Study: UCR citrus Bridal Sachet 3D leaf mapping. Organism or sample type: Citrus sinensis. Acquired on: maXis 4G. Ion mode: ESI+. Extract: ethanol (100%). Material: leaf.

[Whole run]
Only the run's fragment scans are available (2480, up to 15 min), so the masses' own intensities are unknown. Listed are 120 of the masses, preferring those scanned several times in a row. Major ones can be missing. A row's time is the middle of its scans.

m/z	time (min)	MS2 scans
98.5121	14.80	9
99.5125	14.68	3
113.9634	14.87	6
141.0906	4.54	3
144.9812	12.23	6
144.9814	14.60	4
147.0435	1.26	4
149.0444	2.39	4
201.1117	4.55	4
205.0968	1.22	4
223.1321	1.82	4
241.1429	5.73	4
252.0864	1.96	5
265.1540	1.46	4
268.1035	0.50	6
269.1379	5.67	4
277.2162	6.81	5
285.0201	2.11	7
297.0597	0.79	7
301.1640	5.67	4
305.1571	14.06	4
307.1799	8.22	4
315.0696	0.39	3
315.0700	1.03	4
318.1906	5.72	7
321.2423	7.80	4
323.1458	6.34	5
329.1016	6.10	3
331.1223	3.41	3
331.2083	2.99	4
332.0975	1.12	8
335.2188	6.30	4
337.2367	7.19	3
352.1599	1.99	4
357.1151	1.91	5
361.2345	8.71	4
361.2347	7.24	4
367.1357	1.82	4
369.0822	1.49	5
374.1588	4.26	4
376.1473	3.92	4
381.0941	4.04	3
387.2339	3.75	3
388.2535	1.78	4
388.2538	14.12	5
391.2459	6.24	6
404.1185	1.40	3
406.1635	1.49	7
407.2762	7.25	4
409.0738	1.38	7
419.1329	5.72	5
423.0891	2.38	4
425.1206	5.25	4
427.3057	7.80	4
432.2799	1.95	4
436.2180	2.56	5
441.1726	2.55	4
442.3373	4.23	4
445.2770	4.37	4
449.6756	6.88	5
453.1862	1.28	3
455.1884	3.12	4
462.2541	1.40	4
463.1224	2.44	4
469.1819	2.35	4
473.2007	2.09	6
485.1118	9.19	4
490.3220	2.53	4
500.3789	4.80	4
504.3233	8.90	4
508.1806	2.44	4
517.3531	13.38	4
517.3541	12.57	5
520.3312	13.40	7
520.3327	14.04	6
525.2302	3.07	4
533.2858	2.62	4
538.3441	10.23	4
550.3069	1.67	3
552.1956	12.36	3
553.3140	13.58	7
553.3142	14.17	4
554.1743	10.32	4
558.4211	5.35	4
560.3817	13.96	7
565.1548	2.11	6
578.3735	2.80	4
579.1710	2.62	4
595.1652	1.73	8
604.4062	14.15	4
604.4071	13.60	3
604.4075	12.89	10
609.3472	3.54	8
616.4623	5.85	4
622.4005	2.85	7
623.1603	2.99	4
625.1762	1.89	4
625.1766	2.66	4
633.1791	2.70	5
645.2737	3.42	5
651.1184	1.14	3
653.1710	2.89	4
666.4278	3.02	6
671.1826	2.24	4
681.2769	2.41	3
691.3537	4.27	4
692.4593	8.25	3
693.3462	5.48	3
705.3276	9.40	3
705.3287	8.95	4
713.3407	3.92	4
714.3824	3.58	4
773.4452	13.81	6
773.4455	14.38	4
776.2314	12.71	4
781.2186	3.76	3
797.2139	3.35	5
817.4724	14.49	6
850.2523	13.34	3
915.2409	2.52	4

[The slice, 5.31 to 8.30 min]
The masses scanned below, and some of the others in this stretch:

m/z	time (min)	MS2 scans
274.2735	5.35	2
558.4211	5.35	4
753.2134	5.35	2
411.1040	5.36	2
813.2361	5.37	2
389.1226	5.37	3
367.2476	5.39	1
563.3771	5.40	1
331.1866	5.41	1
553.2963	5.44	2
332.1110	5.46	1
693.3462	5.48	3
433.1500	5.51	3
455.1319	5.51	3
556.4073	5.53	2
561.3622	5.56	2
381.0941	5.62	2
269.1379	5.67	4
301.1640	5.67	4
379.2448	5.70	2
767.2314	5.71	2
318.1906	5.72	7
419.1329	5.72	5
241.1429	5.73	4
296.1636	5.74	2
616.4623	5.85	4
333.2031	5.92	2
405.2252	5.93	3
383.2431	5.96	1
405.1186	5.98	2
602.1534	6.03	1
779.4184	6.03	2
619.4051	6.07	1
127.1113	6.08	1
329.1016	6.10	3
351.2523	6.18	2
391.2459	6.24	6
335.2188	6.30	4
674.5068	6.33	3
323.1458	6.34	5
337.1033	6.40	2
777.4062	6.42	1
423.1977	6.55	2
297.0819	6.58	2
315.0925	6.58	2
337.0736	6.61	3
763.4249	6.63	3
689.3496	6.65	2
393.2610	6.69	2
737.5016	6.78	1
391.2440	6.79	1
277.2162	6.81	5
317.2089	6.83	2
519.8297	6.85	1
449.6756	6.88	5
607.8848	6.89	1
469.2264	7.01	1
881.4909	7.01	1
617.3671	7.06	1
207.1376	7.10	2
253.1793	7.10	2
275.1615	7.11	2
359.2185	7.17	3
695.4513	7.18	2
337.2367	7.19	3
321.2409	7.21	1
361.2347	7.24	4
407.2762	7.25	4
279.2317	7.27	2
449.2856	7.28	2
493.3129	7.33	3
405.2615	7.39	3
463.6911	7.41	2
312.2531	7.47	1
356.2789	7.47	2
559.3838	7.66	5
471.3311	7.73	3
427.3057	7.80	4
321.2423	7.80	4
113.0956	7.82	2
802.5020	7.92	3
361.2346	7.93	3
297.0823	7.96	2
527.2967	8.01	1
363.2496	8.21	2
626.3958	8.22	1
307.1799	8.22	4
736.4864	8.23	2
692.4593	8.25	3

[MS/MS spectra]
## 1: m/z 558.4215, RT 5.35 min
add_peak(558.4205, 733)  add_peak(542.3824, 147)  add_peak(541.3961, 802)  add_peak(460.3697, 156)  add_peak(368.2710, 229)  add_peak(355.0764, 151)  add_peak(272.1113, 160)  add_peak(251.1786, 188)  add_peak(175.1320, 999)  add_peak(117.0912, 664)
The ion is C27H60NO10+. Another ion of the same compound would help confirm this.
Peaks: 117.0912: C6H13O2+ | 175.1320: C9H19O3+ | 251.1786: C19H23+ | 541.3961: C27H57O10+ (loss of NH3) | 558.4205: C27H60NO10+ precursor

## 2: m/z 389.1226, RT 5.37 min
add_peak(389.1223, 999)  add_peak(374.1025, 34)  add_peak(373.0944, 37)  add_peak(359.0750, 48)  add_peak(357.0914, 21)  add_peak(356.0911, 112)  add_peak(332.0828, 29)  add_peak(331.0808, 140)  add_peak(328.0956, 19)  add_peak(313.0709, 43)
[M+H]+ of C20H20O8. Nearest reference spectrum Artemetin, COc1ccc(-c2oc3cc(OC)c(OC)c(O)c3c(=O)c2OC)cc1OC; the fit is partial, so an isomer is as likely.
Peaks: 313.0709: C17H13O6+ (loss of C3H8O2) | 331.0808: C17H15O7+ (loss of C3H6O) | 359.0750: C18H15O8+ (loss of C2H6) | 389.1223: C20H21O8+ precursor

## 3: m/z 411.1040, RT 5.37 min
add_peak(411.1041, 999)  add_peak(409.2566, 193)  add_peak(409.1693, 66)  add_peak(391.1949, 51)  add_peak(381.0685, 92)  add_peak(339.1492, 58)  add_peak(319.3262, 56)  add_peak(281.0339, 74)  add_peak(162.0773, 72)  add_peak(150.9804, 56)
Appears at about the same time as scan 2, and the two masses fit one molecule, C20H20O8, as [M+H]+ there and [M+Na]+ here. So this ion is probably C20H20NaO8+.

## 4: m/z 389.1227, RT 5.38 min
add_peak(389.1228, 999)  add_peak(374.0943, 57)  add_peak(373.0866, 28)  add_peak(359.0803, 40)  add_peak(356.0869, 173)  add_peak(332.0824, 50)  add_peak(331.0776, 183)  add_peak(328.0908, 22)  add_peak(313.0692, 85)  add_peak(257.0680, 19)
Artemetin, COc1ccc(-c2oc3cc(OC)c(OC)c(O)c3c(=O)c2OC)cc1OC or a close isomer (C20H20O8, [M+H]+).
Structure candidates for C20H20O8 [M+H]+, most likely first: Artemetin, COc1ccc(-c2oc3cc(OC)c(OC)c(O)c3c(=O)c2OC)cc1OC 20% | something else 80%
Peaks: 313.0692: C17H13O6+ (loss of C3H8O2) | 331.0776: C17H15O7+ (loss of C3H6O) | 389.1228: C20H21O8+ precursor

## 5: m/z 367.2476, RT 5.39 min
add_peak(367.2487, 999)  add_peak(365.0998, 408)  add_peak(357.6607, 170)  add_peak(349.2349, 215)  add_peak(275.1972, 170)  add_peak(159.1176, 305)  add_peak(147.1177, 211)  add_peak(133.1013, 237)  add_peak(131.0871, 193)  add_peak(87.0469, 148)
Best ion formula, uncertain: C21H35O5+.

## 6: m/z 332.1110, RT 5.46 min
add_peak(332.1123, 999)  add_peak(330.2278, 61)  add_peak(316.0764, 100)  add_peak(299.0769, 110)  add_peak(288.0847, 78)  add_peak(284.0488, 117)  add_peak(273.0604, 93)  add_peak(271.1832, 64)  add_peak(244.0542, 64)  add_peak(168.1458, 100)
Best ion formula, uncertain: C17H18NO6+. A better scan would help confirm this.

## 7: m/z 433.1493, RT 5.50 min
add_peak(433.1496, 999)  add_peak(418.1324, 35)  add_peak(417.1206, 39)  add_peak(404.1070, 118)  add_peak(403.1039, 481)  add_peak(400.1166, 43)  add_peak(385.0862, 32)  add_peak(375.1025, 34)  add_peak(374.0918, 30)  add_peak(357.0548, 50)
Likely formula C22H24O9 ([M+H]+, ion C22H25O9+).
Peaks: 375.1025: C19H19O8+ (loss of C3H6O) | 403.1039: C20H19O9+ (loss of C2H6) | 433.1496: C22H25O9+ precursor

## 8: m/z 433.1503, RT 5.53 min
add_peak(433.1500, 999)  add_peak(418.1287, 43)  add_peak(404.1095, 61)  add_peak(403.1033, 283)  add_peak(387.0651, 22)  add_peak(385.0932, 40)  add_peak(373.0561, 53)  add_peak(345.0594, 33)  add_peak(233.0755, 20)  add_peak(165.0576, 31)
Likely formula C22H24O9 ([M+H]+, ion C22H25O9+). Class: Flavonoids.
Peaks: 345.0594: C17H13O8+ (loss of C5H12O) | 385.0932: C20H17O8+ | 403.1033: C20H19O9+ (loss of C2H6) | 433.1500: C22H25O9+ precursor

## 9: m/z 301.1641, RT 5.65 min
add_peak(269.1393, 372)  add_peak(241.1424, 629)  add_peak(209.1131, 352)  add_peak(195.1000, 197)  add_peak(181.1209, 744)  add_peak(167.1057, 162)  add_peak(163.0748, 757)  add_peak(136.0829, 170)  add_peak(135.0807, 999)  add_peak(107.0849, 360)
Likely formula C15H24O6 ([M+H]+, ion C15H25O6+).
Peaks: 107.0849: C8H11+ | 135.0807: C9H11O+ | 163.0748: C10H11O2+ | 167.1057: C10H15O2+ | 181.1209: C11H17O2+ | 195.1000: C11H15O3+ | 241.1424: C13H21O4+ (loss of C2H4O2) | 269.1393: C14H21O5+ (loss of CH4O)

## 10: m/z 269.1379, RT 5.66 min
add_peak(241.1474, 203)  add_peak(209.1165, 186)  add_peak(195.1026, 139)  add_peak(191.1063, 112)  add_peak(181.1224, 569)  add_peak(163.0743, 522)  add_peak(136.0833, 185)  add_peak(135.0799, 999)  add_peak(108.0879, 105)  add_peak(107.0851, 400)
The ion is C14H21O5+.
Peaks: 107.0851: C8H11+ | 135.0799: C9H11O+ | 163.0743: C10H11O2+ | 181.1224: C11H17O2+ (loss of C3H4O3) | 191.1063: C12H15O2+ (loss of C2H6O3) | 195.1026: C11H15O3+ (loss of C3H6O2) | 209.1165: C12H17O3+ (loss of C2H4O2)

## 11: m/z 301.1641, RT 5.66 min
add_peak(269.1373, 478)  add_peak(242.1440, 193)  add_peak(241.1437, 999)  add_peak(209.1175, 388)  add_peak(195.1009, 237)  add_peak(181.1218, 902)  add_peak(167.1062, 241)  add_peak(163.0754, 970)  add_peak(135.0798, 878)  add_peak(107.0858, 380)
Likely formula C15H24O6 ([M+H]+, ion C15H25O6+).
Peaks: 107.0858: C8H11+ | 135.0798: C9H11O+ | 163.0754: C10H11O2+ | 167.1062: C10H15O2+ | 181.1218: C11H17O2+ | 195.1009: C11H15O3+ | 209.1175: C12H17O3+ (loss of C3H8O3) | 241.1437: C13H21O4+ (loss of C2H4O2) | 269.1373: C14H21O5+ (loss of CH4O)

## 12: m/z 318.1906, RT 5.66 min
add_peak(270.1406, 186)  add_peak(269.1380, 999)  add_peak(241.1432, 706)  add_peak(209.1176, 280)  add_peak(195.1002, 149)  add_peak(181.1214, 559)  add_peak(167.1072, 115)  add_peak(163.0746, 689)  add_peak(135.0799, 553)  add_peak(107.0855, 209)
Comes out with scan 9, and together they fit one molecule, C15H24O6, as [M+H]+ there and [M+NH4]+ here. The ion is then C15H28NO6+.
Peaks: 107.0855: C8H11+ | 135.0799: C9H11O+ | 163.0746: C10H11O2+ | 167.1072: C10H15O2+ | 181.1214: C11H17O2+ | 209.1176: C12H17O3+ | 241.1432: C13H21O4+ (loss of C2H7NO2) | 269.1380: C14H21O5+

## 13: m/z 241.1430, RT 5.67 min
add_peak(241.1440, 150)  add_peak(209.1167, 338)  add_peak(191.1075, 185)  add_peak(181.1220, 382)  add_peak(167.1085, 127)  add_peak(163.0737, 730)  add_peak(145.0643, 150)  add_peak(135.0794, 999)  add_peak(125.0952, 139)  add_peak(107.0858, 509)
Likely formula C13H20O4 ([M+H]+, ion C13H21O4+).
Peaks: 107.0858: C8H11+ | 125.0952: C8H13O+ | 135.0794: C9H11O+ | 145.0643: C10H9O+ | 163.0737: C10H11O2+ | 181.1220: C11H17O2+ (loss of C2H4O2) | 191.1075: C12H15O2+ | 209.1167: C12H17O3+ (loss of CH4O) | 241.1440: C13H21O4+ precursor

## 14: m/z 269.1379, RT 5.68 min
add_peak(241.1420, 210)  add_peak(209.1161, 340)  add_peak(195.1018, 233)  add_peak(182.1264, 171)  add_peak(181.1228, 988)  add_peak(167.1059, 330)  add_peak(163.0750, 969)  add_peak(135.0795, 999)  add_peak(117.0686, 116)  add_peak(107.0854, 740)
The ion is C14H21O5+.
Peaks: 107.0854: C8H11+ | 117.0686: C9H9+ | 135.0795: C9H11O+ | 163.0750: C10H11O2+ | 167.1059: C10H15O2+ | 181.1228: C11H17O2+ (loss of C3H4O3) | 195.1018: C11H15O3+ (loss of C3H6O2) | 209.1161: C12H17O3+ (loss of C2H4O2) | 241.1420: C13H21O4+ (loss of CO)

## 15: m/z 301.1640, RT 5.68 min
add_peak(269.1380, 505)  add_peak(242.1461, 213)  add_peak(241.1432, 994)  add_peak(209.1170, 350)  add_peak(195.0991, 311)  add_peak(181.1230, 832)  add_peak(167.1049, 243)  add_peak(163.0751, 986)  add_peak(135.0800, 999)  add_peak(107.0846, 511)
Likely formula C15H24O6 ([M+H]+, ion C15H25O6+).
Peaks: 107.0846: C8H11+ | 135.0800: C9H11O+ | 163.0751: C10H11O2+ | 167.1049: C10H15O2+ | 181.1230: C11H17O2+ | 195.0991: C11H15O3+ | 209.1170: C12H17O3+ (loss of C3H8O3) | 241.1432: C13H21O4+ (loss of C2H4O2) | 269.1380: C14H21O5+ (loss of CH4O)

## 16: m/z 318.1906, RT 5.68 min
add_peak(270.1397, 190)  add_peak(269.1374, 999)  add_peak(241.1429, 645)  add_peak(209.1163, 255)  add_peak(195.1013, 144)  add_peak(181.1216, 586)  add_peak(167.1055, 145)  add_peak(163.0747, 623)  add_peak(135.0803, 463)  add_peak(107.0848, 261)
Appears at about the same time as scan 9, and the two masses fit one molecule, C15H24O6, as [M+H]+ there and [M+NH4]+ here. So this ion is probably C15H28NO6+.
Peaks: 107.0848: C8H11+ | 135.0803: C9H11O+ | 163.0747: C10H11O2+ | 167.1055: C10H15O2+ | 181.1216: C11H17O2+ | 209.1163: C12H17O3+ | 241.1429: C13H21O4+ (loss of C2H7NO2) | 269.1374: C14H21O5+

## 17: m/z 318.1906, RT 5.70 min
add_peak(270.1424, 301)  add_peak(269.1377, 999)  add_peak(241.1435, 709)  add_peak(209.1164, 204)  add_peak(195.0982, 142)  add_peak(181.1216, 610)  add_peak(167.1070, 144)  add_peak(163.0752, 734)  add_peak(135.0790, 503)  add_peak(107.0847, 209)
Comes out with scan 9, and the two masses fit one molecule, C15H24O6, as [M+H]+ there and [M+NH4]+ here. That would make the ion C15H28NO6+.
Peaks: 107.0847: C8H11+ | 135.0790: C9H11O+ | 163.0752: C10H11O2+ | 167.1070: C10H15O2+ | 181.1216: C11H17O2+ | 209.1164: C12H17O3+ | 241.1435: C13H21O4+ (loss of C2H7NO2) | 269.1377: C14H21O5+

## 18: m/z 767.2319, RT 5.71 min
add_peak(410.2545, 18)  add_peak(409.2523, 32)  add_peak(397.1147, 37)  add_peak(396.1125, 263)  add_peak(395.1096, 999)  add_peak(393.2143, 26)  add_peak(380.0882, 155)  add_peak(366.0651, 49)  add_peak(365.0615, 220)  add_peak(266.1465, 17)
The ion is C40H40NaO14+.

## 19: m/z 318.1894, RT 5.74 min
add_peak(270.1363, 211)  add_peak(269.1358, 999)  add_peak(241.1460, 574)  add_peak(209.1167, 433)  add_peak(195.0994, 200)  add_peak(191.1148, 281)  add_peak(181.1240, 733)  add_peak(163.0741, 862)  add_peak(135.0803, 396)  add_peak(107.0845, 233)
Appears at about the same time as scan 9, and the two masses fit one molecule, C15H24O6, as [M+H]+ there and [M+NH4]+ here. That would make the ion C15H28NO6+.
Peaks: 107.0845: C8H11+ | 135.0803: C9H11O+ | 163.0741: C10H11O2+ | 209.1167: C12H17O3+ | 269.1358: C14H21O5+

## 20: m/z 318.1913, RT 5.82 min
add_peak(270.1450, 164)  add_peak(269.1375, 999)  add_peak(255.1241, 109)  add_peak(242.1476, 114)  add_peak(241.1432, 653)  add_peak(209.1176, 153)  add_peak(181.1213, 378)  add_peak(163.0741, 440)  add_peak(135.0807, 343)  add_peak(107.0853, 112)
Comes out with scan 9, and the two masses fit one molecule, C15H24O6, as [M+H]+ there and [M+NH4]+ here. The ion is then C15H28NO6+.
Peaks: 107.0853: C8H11+ | 135.0807: C9H11O+ | 163.0741: C10H11O2+ | 181.1213: C11H17O2+ | 209.1176: C12H17O3+ | 241.1432: C13H21O4+ (loss of C2H7NO2) | 255.1241: C13H19O5+ | 269.1375: C14H21O5+

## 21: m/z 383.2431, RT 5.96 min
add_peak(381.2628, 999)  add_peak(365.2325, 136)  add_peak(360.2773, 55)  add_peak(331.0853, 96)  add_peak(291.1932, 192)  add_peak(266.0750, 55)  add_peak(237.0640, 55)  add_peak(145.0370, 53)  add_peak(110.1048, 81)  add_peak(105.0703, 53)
Best ion formula, uncertain: C21H35O6+. Another ion of the same compound would help confirm this. Much of the strong signal is not assigned to this ion.

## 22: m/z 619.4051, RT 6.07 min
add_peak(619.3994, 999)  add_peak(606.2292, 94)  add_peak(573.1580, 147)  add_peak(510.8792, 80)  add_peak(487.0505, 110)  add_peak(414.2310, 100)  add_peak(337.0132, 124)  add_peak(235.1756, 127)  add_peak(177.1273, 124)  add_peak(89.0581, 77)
By mass alone: 89.0581 C4H9O2+. No formula scored well. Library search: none.

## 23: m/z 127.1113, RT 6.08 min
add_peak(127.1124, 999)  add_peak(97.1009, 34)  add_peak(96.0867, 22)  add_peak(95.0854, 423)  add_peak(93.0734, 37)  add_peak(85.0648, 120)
The ion is C8H15O+. A better scan would help confirm this.
Peaks: 85.0648: C5H9O+ (loss of C3H6) | 95.0854: C7H11+ (loss of CH4O) | 97.1009: C7H13+ (loss of CH2O) | 127.1124: C8H15O+ precursor

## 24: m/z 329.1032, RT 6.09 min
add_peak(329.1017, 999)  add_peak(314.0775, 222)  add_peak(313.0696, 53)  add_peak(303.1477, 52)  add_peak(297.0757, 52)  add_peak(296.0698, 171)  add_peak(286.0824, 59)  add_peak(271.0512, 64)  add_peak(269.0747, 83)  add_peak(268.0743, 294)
Likely formula C18H16O6 ([M+H]+, ion C18H17O6+).
Structure candidates for C18H16O6 [M+H]+, most likely first: 3'-Hydroxy-5,7,4'-trimethoxy-4-phenylcoumarin, COc1cc(OC)c2c(-c3ccc(OC)c(O)c3)cc(=O)oc2c1 8% | 5-Hydroxy-6,7,4'-trimethoxyisoflavone, COc1ccc(-c2coc3cc(OC)c(OC)c(O)c3c2=O)cc1 3% | something else 89%
Peaks: 313.0696: C17H13O6+ (loss of CH4) | 329.1017: C18H17O6+ precursor

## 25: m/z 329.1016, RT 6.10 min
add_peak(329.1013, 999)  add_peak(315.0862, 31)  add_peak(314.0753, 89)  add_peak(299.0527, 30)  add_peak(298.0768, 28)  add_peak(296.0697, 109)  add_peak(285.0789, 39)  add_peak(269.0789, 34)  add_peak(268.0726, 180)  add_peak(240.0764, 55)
Likely formula C18H16O6 ([M+H]+, ion C18H17O6+).
Structure candidates for C18H16O6 [M+H]+, most likely first: 2-(3-hydroxy-4-methoxyphenyl)-7,8-dimethoxychromen-4-one, COc1ccc(-c2cc(=O)c3ccc(OC)c(OC)c3o2)cc1O 11% | 3'-Hydroxy-5,7,4'-trimethoxy-4-phenylcoumarin, COc1cc(OC)c2c(-c3ccc(OC)c(O)c3)cc(=O)oc2c1 8% | 5-hydroxy-6,7-dimethoxy-2-(3-methoxyphenyl)chromen-4-one, COc1cccc(-c2cc(=O)c3c(O)c(OC)c(OC)cc3o2)c1 3% | something else 78%
Peaks: 299.0527: C16H11O6+ (loss of C2H6) | 315.0862: C17H15O6+ (loss of CH2) | 329.1013: C18H17O6+ precursor

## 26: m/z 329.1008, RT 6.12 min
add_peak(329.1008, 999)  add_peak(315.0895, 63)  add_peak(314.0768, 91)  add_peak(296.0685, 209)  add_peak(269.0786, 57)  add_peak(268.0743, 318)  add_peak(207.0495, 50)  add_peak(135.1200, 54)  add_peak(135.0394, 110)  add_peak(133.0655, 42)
Likely formula C18H16O6 ([M+H]+, ion C18H17O6+).
Structure candidates for C18H16O6 [M+H]+, most likely first: 5-hydroxy-3,6-dimethoxy-2-(2-methoxyphenyl)chromen-4-one, COc1ccccc1-c1oc2ccc(OC)c(O)c2c(=O)c1OC 8% | COc1cc(-c2cc(=O)oc3cc(O)ccc23)cc(OC)c1OC 5% | 4-(4-hydroxyphenyl)-5,6,7-trimethoxychromen-2-one, COc1cc2oc(=O)cc(-c3ccc(O)cc3)c2c(OC)c1OC 4% | something else 83%
Peaks: 133.0655: C9H9O+ | 329.1008: C18H17O6+ precursor

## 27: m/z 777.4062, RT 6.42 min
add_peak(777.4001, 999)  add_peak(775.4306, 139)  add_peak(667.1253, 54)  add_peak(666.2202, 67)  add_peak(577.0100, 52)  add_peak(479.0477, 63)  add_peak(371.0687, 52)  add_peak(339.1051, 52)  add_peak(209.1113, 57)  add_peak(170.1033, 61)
No formula scored well. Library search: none.

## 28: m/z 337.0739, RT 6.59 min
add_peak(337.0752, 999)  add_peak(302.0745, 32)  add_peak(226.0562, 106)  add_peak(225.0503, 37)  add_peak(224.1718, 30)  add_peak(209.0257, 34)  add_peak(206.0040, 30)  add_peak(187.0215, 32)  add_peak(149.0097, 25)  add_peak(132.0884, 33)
Tentative formulas, best first: C16H18ClN2O2S+ 0.17. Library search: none.

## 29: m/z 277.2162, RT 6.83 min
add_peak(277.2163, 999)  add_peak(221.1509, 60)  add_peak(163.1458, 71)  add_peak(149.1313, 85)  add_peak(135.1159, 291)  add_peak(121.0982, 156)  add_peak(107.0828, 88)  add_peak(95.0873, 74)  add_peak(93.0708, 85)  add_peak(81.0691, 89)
The ion is C18H29O2+.
Peaks: 81.0691: C6H9+ | 93.0708: C7H9+ | 135.1159: C10H15+ | 149.1313: C11H17+ | 221.1509: C14H21O2+ (loss of C4H8) | 277.2163: C18H29O2+ precursor

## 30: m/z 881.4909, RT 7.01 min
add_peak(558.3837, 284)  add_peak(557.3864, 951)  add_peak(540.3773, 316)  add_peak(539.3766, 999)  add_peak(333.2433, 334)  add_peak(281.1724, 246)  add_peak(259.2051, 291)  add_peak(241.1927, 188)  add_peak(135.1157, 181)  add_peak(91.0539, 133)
Neutral losses: C12H20O10 to 557.3864. By mass alone: 91.0539 C7H7+. No formula scored well. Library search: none.

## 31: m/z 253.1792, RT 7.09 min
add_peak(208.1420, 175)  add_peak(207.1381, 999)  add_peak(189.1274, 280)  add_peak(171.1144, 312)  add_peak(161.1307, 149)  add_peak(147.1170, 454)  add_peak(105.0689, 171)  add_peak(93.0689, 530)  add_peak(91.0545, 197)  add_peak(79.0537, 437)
The ion is C15H25O3+.
Peaks: 79.0537: C6H7+ | 91.0545: C7H7+ | 93.0689: C7H9+ | 105.0689: C8H9+ | 147.1170: C11H15+ | 161.1307: C12H17+ (loss of C3H8O3) | 189.1274: C13H17O+ | 207.1381: C13H19O2+ (loss of C2H6O)

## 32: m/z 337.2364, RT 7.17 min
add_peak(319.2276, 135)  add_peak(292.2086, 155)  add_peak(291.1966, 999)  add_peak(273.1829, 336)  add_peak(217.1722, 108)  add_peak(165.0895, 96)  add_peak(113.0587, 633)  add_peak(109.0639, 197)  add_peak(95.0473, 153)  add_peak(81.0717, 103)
The ion is C20H33O4+.
Peaks: 95.0473: C6H7O+ | 109.0639: C7H9O+ | 113.0587: C6H9O2+ | 165.0895: C10H13O2+ | 273.1829: C18H25O2+ | 291.1966: C18H27O3+ (loss of C2H6O) | 319.2276: C20H31O3+ (loss of H2O)

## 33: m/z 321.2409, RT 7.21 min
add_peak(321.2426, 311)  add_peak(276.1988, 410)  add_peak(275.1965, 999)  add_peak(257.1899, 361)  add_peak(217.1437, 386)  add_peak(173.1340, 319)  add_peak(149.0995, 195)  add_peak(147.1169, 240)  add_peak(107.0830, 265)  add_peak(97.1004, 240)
Best ion formula, uncertain: C20H33O3+. Much of the strong signal is not assigned to this ion.

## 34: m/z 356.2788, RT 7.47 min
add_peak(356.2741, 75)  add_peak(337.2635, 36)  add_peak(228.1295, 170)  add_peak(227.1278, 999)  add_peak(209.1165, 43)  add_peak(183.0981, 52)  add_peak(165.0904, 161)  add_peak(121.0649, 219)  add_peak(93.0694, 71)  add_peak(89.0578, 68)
Likely formula C20H34O4 ([M+NH4]+, ion C20H38NO4+).
Structure candidates for C20H34O4 [M+NH4]+, most likely first: CC(C)(C)CC(C)(C)c1ccc(OCCOCCOCCO)cc1 54% | something else 46%
Peaks: 93.0694: C7H9+ | 121.0649: C8H9O+ | 165.0904: C10H13O2+ | 227.1278: C12H19O4+ | 356.2741: C20H38NO4+ precursor

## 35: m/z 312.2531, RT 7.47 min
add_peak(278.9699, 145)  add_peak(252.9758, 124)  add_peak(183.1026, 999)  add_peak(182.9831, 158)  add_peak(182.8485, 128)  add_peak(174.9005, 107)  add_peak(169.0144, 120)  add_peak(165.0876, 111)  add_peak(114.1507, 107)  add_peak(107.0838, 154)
The ion is C18H34NO3+.
Peaks: 107.0838: C8H11+ | 183.1026: C10H15O3+

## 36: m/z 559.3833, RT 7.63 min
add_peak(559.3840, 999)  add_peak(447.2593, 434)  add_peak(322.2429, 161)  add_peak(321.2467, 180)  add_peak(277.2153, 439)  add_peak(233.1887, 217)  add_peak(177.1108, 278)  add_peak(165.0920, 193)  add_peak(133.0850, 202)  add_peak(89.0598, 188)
Likely formula C30H54O9 ([M+H]+, ion C30H55O9+).
Structure candidates for C30H54O9 [M+H]+, most likely first: Anapoe-X-114, CC(C)(C)CC(C)(C)c1ccc(OCCOCCOCCOCCOCCOCCOCCOCCO)cc1 46% | something else 54%
Peaks: 89.0598: C4H9O2+ | 133.0850: C6H13O3+ | 165.0920: C10H13O2+ | 177.1108: C8H17O4+ | 233.1887: C16H25O+ | 277.2153: C18H29O2+ | 447.2593: C22H39O9+ | 559.3840: C30H55O9+ precursor

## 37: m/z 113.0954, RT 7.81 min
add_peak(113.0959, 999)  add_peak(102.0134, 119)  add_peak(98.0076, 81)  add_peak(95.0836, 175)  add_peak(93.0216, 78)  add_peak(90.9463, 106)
Best ion formula, uncertain: C7H13O+. A better scan would help confirm this.

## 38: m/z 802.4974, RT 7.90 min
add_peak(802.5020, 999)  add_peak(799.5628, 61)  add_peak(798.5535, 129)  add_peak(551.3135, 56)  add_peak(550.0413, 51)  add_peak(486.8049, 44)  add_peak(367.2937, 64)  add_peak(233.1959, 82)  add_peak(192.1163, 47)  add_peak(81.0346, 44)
By mass alone: 81.0346 C5H5O+. No formula scored well. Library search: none.

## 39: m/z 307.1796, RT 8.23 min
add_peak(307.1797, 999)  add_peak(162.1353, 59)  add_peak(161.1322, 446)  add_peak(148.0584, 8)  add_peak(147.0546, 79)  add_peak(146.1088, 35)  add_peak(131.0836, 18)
The ion is C20H23N2O+. Class: Diazanaphthalenes.
Peaks: 131.0836: C10H11+ | 147.0546: C8H7N2O+ | 161.1322: C12H17+ | 307.1797: C20H23N2O+ precursor

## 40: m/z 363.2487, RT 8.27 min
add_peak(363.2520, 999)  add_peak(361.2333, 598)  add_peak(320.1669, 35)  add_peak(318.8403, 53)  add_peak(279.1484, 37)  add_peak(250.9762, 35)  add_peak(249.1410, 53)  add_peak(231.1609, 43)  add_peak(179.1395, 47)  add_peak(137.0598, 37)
Best ion formula, uncertain: C20H36NaO4+. A better scan would help confirm this.

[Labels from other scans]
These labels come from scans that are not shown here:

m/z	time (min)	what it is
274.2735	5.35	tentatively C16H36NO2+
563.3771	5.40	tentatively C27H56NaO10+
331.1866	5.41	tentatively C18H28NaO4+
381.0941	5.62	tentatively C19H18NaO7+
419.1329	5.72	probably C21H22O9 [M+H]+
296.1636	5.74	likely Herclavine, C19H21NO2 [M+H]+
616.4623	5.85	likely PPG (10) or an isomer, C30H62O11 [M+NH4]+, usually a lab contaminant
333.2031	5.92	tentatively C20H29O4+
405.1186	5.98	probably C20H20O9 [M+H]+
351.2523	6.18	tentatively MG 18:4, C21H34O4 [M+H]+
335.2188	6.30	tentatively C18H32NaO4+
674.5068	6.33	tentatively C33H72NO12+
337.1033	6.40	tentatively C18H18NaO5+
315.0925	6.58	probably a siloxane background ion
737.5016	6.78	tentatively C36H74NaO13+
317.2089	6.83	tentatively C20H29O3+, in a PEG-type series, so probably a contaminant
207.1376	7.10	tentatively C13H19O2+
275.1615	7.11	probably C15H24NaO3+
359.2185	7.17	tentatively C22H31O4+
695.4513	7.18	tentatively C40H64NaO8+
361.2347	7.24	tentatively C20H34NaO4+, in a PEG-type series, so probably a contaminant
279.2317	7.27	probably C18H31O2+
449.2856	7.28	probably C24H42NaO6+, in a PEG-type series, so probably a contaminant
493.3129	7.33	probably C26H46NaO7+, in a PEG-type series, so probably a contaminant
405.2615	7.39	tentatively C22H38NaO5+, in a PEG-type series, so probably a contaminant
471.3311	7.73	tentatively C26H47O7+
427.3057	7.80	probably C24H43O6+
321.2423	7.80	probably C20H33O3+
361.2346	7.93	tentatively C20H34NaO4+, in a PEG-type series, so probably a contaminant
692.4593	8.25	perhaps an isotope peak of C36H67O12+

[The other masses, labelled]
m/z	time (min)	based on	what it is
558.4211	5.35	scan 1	probably C27H60NO10+
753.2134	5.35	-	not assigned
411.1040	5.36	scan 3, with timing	probably [M+Na]+ of the molecule that gives 389.1226 (Artemetin or an isomer)
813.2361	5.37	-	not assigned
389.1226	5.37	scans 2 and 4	Artemetin or an isomer, C20H20O8 [M+H]+
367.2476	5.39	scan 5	tentatively C21H35O5+
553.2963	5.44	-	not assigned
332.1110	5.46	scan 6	tentatively C17H18NO6+
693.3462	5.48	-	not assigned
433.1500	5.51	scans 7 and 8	probably C22H24O9 [M+H]+
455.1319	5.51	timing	probably [M+Na]+ of the molecule that gives 433.1500 (C22H24O9)
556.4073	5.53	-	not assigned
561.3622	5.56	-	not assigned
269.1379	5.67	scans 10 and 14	C14H21O5+
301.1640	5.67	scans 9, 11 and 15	probably C15H24O6 [M+H]+
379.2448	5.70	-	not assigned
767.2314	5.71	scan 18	C40H40NaO14+
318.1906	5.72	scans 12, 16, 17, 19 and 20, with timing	probably [M+NH4]+ of the molecule that gives 301.1640 (C15H24O6)
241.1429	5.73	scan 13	probably C13H20O4 [M+H]+
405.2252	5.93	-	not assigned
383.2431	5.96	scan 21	tentatively C21H35O6+ (the spectrum may be mixed)
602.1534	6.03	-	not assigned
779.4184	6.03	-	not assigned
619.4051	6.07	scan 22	not assigned
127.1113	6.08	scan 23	probably C8H15O+
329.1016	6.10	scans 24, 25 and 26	probably C18H16O6 [M+H]+
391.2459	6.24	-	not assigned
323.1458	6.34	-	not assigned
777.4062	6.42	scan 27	not assigned
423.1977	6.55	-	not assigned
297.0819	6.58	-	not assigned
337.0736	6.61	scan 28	not assigned
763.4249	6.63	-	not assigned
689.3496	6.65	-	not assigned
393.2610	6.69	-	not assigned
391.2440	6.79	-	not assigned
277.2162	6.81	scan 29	C18H29O2+
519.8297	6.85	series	likely an ethoxylated polymer, one of a series with steps of C2H4O
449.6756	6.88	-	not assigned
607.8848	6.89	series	likely an ethoxylated polymer, one of a series with steps of C2H4O
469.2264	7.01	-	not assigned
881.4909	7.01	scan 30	not assigned
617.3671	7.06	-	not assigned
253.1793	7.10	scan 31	C15H25O3+
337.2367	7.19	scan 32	C20H33O4+
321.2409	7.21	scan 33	tentatively C20H33O3+ (the spectrum may be mixed)
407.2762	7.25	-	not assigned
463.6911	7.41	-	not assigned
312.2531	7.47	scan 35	C18H34NO3+
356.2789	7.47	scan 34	probably C20H34O4 [M+NH4]+
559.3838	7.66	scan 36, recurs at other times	probably C30H54O9 [M+H]+ (perhaps background, or a peak's tail)
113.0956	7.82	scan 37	tentatively C7H13O+
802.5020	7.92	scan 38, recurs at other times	not assigned (perhaps background, or a peak's tail)
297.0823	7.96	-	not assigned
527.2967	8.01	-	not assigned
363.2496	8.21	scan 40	tentatively C20H36NaO4+
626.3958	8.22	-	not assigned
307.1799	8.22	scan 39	C20H23N2O+
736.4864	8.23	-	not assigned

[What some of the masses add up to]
- At 5.37 min, 2 masses probably come from one molecule, Artemetin or an isomer (C20H20O8): 389.1226 [M+H]+ and 411.1040 [M+Na]+.
- At 5.51 min, 2 masses probably come from one molecule, C22H24O9: 433.1500 [M+H]+ and 455.1319 [M+Na]+.
- At 5.67 min, 2 masses probably come from one molecule, C15H24O6: 301.1640 [M+H]+ and 318.1906 [M+NH4]+.